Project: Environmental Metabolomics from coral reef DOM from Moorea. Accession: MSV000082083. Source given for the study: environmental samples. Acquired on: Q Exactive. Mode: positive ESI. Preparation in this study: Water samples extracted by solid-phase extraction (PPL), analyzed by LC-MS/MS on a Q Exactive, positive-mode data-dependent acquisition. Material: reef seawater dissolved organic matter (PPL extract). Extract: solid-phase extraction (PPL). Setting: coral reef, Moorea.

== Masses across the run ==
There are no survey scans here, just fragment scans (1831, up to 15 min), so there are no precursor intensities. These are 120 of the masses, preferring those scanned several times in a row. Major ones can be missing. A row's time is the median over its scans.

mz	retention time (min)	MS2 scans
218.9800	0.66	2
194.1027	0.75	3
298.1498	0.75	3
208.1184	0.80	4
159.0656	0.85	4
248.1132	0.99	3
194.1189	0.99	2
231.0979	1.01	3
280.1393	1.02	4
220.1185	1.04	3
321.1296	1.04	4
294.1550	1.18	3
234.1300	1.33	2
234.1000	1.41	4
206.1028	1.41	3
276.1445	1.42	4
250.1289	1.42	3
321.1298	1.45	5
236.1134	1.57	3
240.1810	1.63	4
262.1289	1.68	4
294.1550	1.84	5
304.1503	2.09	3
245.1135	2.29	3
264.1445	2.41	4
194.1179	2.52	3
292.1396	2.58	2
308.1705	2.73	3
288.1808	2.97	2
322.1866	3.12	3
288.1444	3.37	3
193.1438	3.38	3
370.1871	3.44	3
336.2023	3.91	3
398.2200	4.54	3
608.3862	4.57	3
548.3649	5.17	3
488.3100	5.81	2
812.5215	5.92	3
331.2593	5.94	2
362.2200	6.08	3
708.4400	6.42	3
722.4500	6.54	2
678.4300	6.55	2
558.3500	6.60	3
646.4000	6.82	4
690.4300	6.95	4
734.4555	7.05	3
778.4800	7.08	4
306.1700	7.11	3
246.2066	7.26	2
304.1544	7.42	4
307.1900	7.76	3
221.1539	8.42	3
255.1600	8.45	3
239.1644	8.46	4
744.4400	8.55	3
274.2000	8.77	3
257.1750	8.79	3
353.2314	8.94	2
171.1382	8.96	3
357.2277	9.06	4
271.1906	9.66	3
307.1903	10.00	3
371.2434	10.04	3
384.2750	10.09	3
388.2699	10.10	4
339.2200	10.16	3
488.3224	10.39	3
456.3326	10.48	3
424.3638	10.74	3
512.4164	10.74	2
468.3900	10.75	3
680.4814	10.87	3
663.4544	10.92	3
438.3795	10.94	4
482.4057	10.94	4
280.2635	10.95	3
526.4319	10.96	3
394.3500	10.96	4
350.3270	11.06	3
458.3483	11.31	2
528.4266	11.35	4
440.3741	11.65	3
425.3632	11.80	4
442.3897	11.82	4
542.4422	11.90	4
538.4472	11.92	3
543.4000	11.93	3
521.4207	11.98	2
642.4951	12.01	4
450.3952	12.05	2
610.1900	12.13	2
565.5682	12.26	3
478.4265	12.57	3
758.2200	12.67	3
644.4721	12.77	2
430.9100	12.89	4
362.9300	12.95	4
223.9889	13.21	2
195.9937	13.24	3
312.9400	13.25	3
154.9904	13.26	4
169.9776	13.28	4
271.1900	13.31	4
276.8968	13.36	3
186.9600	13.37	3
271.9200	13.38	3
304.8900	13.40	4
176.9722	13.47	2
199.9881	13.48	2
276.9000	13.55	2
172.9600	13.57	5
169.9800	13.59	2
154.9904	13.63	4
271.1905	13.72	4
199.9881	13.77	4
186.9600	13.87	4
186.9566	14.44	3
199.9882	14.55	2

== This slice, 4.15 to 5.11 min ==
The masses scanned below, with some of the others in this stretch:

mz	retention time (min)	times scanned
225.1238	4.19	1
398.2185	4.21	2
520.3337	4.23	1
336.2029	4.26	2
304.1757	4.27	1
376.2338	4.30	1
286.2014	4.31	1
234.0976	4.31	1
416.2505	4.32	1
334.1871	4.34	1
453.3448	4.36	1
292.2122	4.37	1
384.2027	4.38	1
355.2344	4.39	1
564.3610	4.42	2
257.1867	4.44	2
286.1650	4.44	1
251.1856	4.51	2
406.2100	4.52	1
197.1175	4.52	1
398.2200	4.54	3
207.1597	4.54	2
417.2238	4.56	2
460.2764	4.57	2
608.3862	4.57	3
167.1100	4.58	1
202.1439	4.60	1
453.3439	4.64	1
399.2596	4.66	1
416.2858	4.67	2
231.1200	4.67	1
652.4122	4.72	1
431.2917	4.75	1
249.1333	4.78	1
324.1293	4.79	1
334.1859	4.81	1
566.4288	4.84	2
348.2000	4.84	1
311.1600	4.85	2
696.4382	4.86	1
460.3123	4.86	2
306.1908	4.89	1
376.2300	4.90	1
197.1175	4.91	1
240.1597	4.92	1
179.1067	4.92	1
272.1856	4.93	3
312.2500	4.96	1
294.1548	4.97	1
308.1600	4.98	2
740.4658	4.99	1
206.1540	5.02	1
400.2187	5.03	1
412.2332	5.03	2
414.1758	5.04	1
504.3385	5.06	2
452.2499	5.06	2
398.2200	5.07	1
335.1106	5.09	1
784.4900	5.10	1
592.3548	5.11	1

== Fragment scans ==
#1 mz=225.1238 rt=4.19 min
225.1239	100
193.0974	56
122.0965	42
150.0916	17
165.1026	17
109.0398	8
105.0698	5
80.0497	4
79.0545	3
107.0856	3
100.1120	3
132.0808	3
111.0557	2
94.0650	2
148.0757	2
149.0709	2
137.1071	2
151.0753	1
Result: By mass alone: 165.1026 C9H13N2O+, 150.0916 C9H12NO+, 122.0965 C8H12N+, 109.0398 C5H5N2O+, 107.0856 C8H11+, 105.0698 C8H9+, 80.0497 C5H6N+, 79.0545 C6H7+.

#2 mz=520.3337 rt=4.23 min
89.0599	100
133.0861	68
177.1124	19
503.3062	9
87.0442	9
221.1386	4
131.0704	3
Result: Level 2: undecaethylene glycol | C22H46O12 | [M+NH4]+ | OCCOCCOCCOCCOCCOCCOCCOCCOCCOCCOCCO.
Peak formulas, by exact mass: 503.3062 = C22H47O12+ loss of NH3; 221.1386 = C10H21O5+ (*CCOCCOCCOCCOCCO); 177.1124 = C8H17O4+ (*CCOCCOCCOCCO); 133.0861 = C6H13O3+ (*CCOCCOCCO); 131.0704 = C6H11O3+; 89.0599 = C4H9O2+ (*CCOCCO); 87.0442 = C4H7O2+

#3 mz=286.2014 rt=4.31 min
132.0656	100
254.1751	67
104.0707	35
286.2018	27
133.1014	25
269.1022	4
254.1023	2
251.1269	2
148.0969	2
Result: By mass alone: 132.0656 C5H10NO3+, 104.0707 C4H10NO2+.

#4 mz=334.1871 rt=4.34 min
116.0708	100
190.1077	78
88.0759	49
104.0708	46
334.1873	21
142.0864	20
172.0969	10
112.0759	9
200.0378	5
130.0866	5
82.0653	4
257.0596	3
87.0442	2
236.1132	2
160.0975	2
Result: By mass alone: 172.0969 C8H14NO3+, 142.0864 C7H12NO2+, 130.0866 C6H12NO2+, 116.0708 C5H10NO2+, 112.0759 C6H10NO+, 104.0708 C4H10NO2+, 88.0759 C4H10NO+.

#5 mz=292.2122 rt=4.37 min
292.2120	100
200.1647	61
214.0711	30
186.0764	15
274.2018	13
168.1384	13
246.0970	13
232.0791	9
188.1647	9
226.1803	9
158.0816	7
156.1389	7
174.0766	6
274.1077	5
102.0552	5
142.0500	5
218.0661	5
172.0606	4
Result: By mass alone: 156.1389 C9H18NO+, 102.0552 C4H8NO2+.

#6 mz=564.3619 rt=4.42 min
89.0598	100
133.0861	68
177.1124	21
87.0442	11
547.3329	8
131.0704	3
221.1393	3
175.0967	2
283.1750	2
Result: [M+NH4]+, C24H50O13, OCCOCCOCCOCCOCCOCCOCCOCCOCCOCCOCCOCCO, dodecaethylene glycol [level 2].
Peak formulas, by exact mass: 547.3329 = C24H51O13+ loss of NH3; 221.1393 = C10H21O5+ (*CCOCCOCCOCCOCCO); 177.1124 = C8H17O4+ (*CCOCCOCCOCCO); 175.0967 = C8H15O4+; 133.0861 = C6H13O3+ (*CCOCCOCCO); 131.0704 = C6H11O3+; 89.0598 = C4H9O2+ (*CCOCCO); 87.0442 = C4H7O2+

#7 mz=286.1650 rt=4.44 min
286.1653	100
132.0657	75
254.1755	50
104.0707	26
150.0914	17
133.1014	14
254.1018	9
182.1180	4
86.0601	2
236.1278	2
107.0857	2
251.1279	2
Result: By mass alone: 150.0914 C9H12NO+, 133.1014 C10H13+, 132.0657 C5H10NO3+, 104.0707 C4H10NO2+.

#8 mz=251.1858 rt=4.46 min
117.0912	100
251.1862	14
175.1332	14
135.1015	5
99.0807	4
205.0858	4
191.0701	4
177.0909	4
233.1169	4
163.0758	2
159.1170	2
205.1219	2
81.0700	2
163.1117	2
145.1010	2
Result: By mass alone: 135.1015 C6H15O3+, 117.0912 C6H13O2+.

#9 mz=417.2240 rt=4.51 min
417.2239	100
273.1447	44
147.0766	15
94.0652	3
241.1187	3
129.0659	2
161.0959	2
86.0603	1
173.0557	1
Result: By mass alone: 147.0766 C5H11N2O3+, 94.0652 C6H8N+.

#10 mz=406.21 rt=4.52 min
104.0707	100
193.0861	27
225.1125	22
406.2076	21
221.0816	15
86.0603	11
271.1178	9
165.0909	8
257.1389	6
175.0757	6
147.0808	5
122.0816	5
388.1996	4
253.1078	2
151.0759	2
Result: By mass alone: 122.0816 C4H12NO3+, 104.0707 C4H10NO2+, 86.0603 C4H8NO+.

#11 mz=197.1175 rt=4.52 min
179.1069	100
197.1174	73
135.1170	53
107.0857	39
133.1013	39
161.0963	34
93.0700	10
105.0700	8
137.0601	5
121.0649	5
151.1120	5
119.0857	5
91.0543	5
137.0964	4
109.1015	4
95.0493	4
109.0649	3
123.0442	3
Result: Putatively Loliolide (C11H16O3, [M+H]+): CC1(C)CC(O)CC2(C)OC(=O)C=C12.
Peak formulas, by exact mass: 197.1174 = precursor; 179.1069 = C11H15O2+ loss of H2O; 161.0963 = C11H13O+ loss of 2 H2O; 151.1120 = C10H15O+ loss of CH2O2; 137.0964 = C9H13O+ loss of C2H4O2; 137.0601 = C8H9O2+ loss of C3H8O; 135.1170 = C10H15+ loss of CH2O3; 133.1013 = C10H13+ loss of CH2O2 + H2O; 123.0442 = C7H7O2+ loss of C4H10O; 121.0649 = C8H9O+ loss of C3H8O2; 119.0857 = C9H11+ loss of C2H6O3; 109.1015 = C8H13+ loss of C3H4O3; 109.0649 = C7H9O+ loss of C4H8O2; 107.0857 = C8H11+ loss of C3H6O3; 105.0700 = C8H9+ loss of C3H8O3; 95.0493 = C6H7O+ loss of C5H10O2; 93.0700 = C7H9+ loss of C4H8O3; 91.0543 = C7H7+ loss of C4H10O3

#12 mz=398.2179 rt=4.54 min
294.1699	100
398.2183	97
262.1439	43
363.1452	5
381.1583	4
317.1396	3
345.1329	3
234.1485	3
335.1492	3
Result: Unassigned.

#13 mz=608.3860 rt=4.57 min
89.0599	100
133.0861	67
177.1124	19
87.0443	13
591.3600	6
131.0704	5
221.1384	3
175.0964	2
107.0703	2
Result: [M+NH4]+ of C26H54O14. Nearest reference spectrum HO-PEG13-OH, OCCOCCOCCOCCOCCOCCOCCOCCOCCOCCOCCOCCOCCO; the fit is partial, so an isomer is as likely.
Peak formulas, by exact mass: 221.1384 = C10H21O5+; 177.1124 = C8H17O4+; 133.0861 = C6H13O3+; 89.0599 = C4H9O2+; 87.0443 = C4H7O2+

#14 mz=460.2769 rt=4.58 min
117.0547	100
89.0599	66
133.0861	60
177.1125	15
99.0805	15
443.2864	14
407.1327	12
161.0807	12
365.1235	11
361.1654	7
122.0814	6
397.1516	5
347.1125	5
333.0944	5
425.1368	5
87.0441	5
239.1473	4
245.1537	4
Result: By mass alone: 133.0861 C6H13O3+, 122.0814 C4H12NO3+, 117.0547 C5H9O3+, 99.0805 C6H11O+, 89.0599 C4H9O2+. Possible markers: 133.0861 (polyethylene glycol unit), 89.0599 (polyethylene glycol unit).

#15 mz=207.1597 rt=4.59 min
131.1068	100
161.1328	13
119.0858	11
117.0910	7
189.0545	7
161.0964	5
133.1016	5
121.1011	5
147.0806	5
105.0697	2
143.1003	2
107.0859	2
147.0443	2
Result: By mass alone: 131.1068 C7H15O2+, 117.0910 C6H13O2+.

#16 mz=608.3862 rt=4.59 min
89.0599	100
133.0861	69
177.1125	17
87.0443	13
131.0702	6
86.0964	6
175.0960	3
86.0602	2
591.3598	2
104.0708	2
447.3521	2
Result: By mass alone: 133.0861 C6H13O3+, 131.0702 C6H11O3+, 89.0599 C4H9O2+, 87.0443 C4H7O2+, 86.0964 C5H12N+. Possible markers: 133.0861 (polyethylene glycol unit), 89.0599 (polyethylene glycol unit).

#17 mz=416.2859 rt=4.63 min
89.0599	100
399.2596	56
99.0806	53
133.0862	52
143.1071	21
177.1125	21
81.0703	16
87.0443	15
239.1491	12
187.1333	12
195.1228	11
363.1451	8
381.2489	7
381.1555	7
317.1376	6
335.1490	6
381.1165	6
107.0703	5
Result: By mass alone: 143.1071 C8H15O2+, 133.0862 C6H13O3+, 107.0703 C4H11O3+, 99.0806 C6H11O+, 89.0599 C4H9O2+, 87.0443 C4H7O2+, 81.0703 C6H9+. Possible markers: 133.0862 (polyethylene glycol unit), 89.0599 (polyethylene glycol unit).

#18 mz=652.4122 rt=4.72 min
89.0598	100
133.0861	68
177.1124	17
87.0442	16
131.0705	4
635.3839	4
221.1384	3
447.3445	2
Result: [M+NH4]+ of C28H58O15. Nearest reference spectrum HO-PEG14-OH, OCCOCCOCCOCCOCCOCCOCCOCCOCCOCCOCCOCCOCCOCCO; the fit is partial, so an isomer is as likely.
Peak formulas, by exact mass: 221.1384 = C10H21O5+; 177.1124 = C8H17O4+; 133.0861 = C6H13O3+; 131.0705 = C6H11O3+; 89.0598 = C4H9O2+; 87.0442 = C4H7O2+

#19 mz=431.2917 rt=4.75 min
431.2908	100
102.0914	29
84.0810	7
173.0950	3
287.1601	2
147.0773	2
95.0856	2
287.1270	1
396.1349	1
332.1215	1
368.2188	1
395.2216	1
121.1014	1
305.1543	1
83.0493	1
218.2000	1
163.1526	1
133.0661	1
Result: By mass alone: 102.0914 C5H12NO+, 95.0856 C7H11+, 84.0810 C5H10N+. Possible markers: 84.0810 (lysine or pipecolate immonium).

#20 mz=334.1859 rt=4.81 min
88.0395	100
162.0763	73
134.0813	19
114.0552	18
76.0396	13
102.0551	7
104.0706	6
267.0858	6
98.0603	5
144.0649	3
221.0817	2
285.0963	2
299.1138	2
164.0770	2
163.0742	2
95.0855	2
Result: By mass alone: 162.0763 C6H12NO4+, 134.0813 C5H12NO3+, 114.0552 C5H8NO2+, 104.0706 C4H10NO2+, 102.0551 C4H8NO2+, 88.0395 C3H6NO2+, 76.0396 C2H6NO2+.

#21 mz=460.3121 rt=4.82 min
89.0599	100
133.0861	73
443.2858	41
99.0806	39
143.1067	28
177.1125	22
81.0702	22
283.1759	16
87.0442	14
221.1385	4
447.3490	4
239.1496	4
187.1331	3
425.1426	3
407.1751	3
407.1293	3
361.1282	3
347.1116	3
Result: By mass alone: 143.1067 C8H15O2+, 133.0861 C6H13O3+, 99.0806 C6H11O+, 89.0599 C4H9O2+, 87.0442 C4H7O2+, 81.0702 C6H9+. Possible markers: 133.0861 (polyethylene glycol unit), 89.0599 (polyethylene glycol unit).

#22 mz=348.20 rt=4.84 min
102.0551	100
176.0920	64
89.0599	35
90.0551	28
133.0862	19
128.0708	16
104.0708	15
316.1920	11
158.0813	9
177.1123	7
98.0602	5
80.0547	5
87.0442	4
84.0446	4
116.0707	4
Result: By mass alone: 158.0813 C7H12NO3+, 133.0862 C6H13O3+, 128.0708 C6H10NO2+, 104.0708 C4H10NO2+, 102.0551 C4H8NO2+, 98.0602 C5H8NO+, 90.0551 C3H8NO2+, 89.0599 C4H9O2+. Possible markers: 133.0862 (polyethylene glycol unit), 89.0599 (polyethylene glycol unit).

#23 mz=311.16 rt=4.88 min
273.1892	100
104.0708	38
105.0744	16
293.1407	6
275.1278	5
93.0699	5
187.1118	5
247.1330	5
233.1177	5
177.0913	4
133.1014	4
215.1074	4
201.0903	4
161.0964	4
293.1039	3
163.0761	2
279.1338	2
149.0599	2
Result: By mass alone: 104.0708 C4H10NO2+, 93.0699 C7H9+.

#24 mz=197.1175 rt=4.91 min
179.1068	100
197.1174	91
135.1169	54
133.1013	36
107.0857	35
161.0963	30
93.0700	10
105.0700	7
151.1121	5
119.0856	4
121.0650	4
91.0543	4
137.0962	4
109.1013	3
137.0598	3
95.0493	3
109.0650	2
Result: [M+H]+ of Loliolide (C11H16O3); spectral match. CC1(C)CC(O)CC2(C)OC(=O)C=C12.
Peak formulas, by exact mass: 197.1174 = precursor; 179.1068 = C11H15O2+ loss of H2O; 161.0963 = C11H13O+ loss of 2 H2O; 151.1121 = C10H15O+ loss of CH2O2; 137.0962 = C9H13O+ loss of C2H4O2; 137.0598 = C8H9O2+ loss of C3H8O; 135.1169 = C10H15+ loss of CH2O3; 133.1013 = C10H13+ loss of CH2O2 + H2O; 121.0650 = C8H9O+ loss of C3H8O2; 119.0856 = C9H11+ loss of C2H6O3; 109.1013 = C8H13+ loss of C3H4O3; 109.0650 = C7H9O+ loss of C4H8O2; 107.0857 = C8H11+ loss of C3H6O3; 105.0700 = C8H9+ loss of C3H8O3; 95.0493 = C6H7O+ loss of C5H10O2; 93.0700 = C7H9+ loss of C4H8O3; 91.0543 = C7H7+ loss of C4H10O3

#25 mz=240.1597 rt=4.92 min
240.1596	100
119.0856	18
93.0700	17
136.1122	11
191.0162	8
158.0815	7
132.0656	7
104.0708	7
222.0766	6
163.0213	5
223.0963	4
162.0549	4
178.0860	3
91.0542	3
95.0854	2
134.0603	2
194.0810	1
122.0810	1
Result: By mass alone: 158.0815 C7H12NO3+, 136.1122 C9H14N+, 132.0656 C5H10NO3+, 122.0810 C4H12NO3+, 119.0856 C9H11+, 104.0708 C4H10NO2+, 95.0854 C7H11+, 93.0700 C7H9+, 91.0542 C7H7+. Possible markers: 91.0542 (benzyl or tropylium).

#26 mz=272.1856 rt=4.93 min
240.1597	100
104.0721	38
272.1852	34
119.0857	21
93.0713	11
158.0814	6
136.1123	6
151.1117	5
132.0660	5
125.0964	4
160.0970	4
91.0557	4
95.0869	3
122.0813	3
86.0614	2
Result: By mass alone: 158.0814 C7H12NO3+, 151.1117 C10H15O+, 136.1123 C9H14N+.

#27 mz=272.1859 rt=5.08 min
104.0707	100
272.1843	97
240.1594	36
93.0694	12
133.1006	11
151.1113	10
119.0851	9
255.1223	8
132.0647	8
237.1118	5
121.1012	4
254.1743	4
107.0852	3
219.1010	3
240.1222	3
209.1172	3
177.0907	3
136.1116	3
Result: By mass alone: 104.0707 C4H10NO2+.

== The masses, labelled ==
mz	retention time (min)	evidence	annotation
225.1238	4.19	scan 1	unassigned
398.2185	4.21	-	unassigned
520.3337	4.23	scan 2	putatively undecaethylene glycol, C22H46O12 [M+NH4]+, usually a lab contaminant
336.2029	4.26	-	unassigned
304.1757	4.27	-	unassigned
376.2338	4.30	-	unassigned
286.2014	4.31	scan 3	unassigned
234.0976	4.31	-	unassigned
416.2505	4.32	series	probably a PEG-type polymer or detergent, one of a series 44.026 Da apart in neutral mass
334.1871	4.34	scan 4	unassigned
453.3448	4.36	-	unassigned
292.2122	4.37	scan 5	unassigned
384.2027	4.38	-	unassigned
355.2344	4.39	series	probably a PEG-type polymer or detergent, one of a series 44.026 Da apart in neutral mass
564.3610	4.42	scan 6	putatively dodecaethylene glycol, C24H50O13 [M+NH4]+, usually a lab contaminant
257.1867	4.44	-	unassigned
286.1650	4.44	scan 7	unassigned
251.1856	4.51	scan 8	unassigned
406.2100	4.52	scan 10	unassigned
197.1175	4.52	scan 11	putatively Loliolide, C11H16O3 [M+H]+
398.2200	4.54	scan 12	unassigned
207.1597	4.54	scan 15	unassigned
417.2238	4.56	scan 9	unassigned
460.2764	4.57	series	probably a PEG-type polymer or detergent, one of a series 44.026 Da apart in neutral mass
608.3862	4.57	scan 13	tentatively HO-PEG13-OH or an isomer, C26H54O14 [M+NH4]+, usually a lab contaminant
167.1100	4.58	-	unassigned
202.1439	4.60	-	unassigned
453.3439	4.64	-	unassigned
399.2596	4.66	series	probably a PEG-type polymer or detergent, one of a series 44.026 Da apart in neutral mass
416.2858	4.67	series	probably a PEG-type polymer or detergent, one of a series 44.026 Da apart in neutral mass
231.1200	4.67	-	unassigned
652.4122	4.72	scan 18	tentatively HO-PEG14-OH or an isomer, C28H58O15 [M+NH4]+, usually a lab contaminant
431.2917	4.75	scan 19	unassigned
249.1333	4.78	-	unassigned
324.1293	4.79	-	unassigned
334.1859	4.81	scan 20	unassigned
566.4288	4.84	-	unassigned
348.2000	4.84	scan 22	unassigned
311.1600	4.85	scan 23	unassigned
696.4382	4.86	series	probably a PEG-type polymer or detergent, one of a series 44.026 Da apart in neutral mass
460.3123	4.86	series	probably a PEG-type polymer or detergent, one of a series 44.026 Da apart in neutral mass
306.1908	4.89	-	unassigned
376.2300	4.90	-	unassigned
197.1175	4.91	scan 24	putatively Loliolide, C11H16O3 [M+H]+
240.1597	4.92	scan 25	unassigned
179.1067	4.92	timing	probably [M+H-H2O]+ of the molecule that gives 197.1175 (putatively Loliolide)
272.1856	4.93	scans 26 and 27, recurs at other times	unassigned (perhaps background, or a peak's tail)
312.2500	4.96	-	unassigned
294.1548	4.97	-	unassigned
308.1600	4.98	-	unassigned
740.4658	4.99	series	probably a PEG-type polymer or detergent, one of a series 44.026 Da apart in neutral mass
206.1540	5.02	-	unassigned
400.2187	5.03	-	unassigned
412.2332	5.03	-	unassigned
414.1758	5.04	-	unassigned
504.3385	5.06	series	probably a PEG-type polymer or detergent, one of a series 44.026 Da apart in neutral mass
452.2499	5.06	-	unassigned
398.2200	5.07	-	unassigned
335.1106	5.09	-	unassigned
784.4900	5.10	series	probably a PEG-type polymer or detergent, one of a series 44.026 Da apart in neutral mass
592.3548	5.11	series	probably a PEG-type polymer or detergent, one of a series 44.026 Da apart in neutral mass

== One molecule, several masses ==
- At 4.91 min, 2 masses probably come from one molecule, putatively Loliolide (C11H16O3): 197.1175 [M+H]+ and 179.1067 [M+H-H2O]+.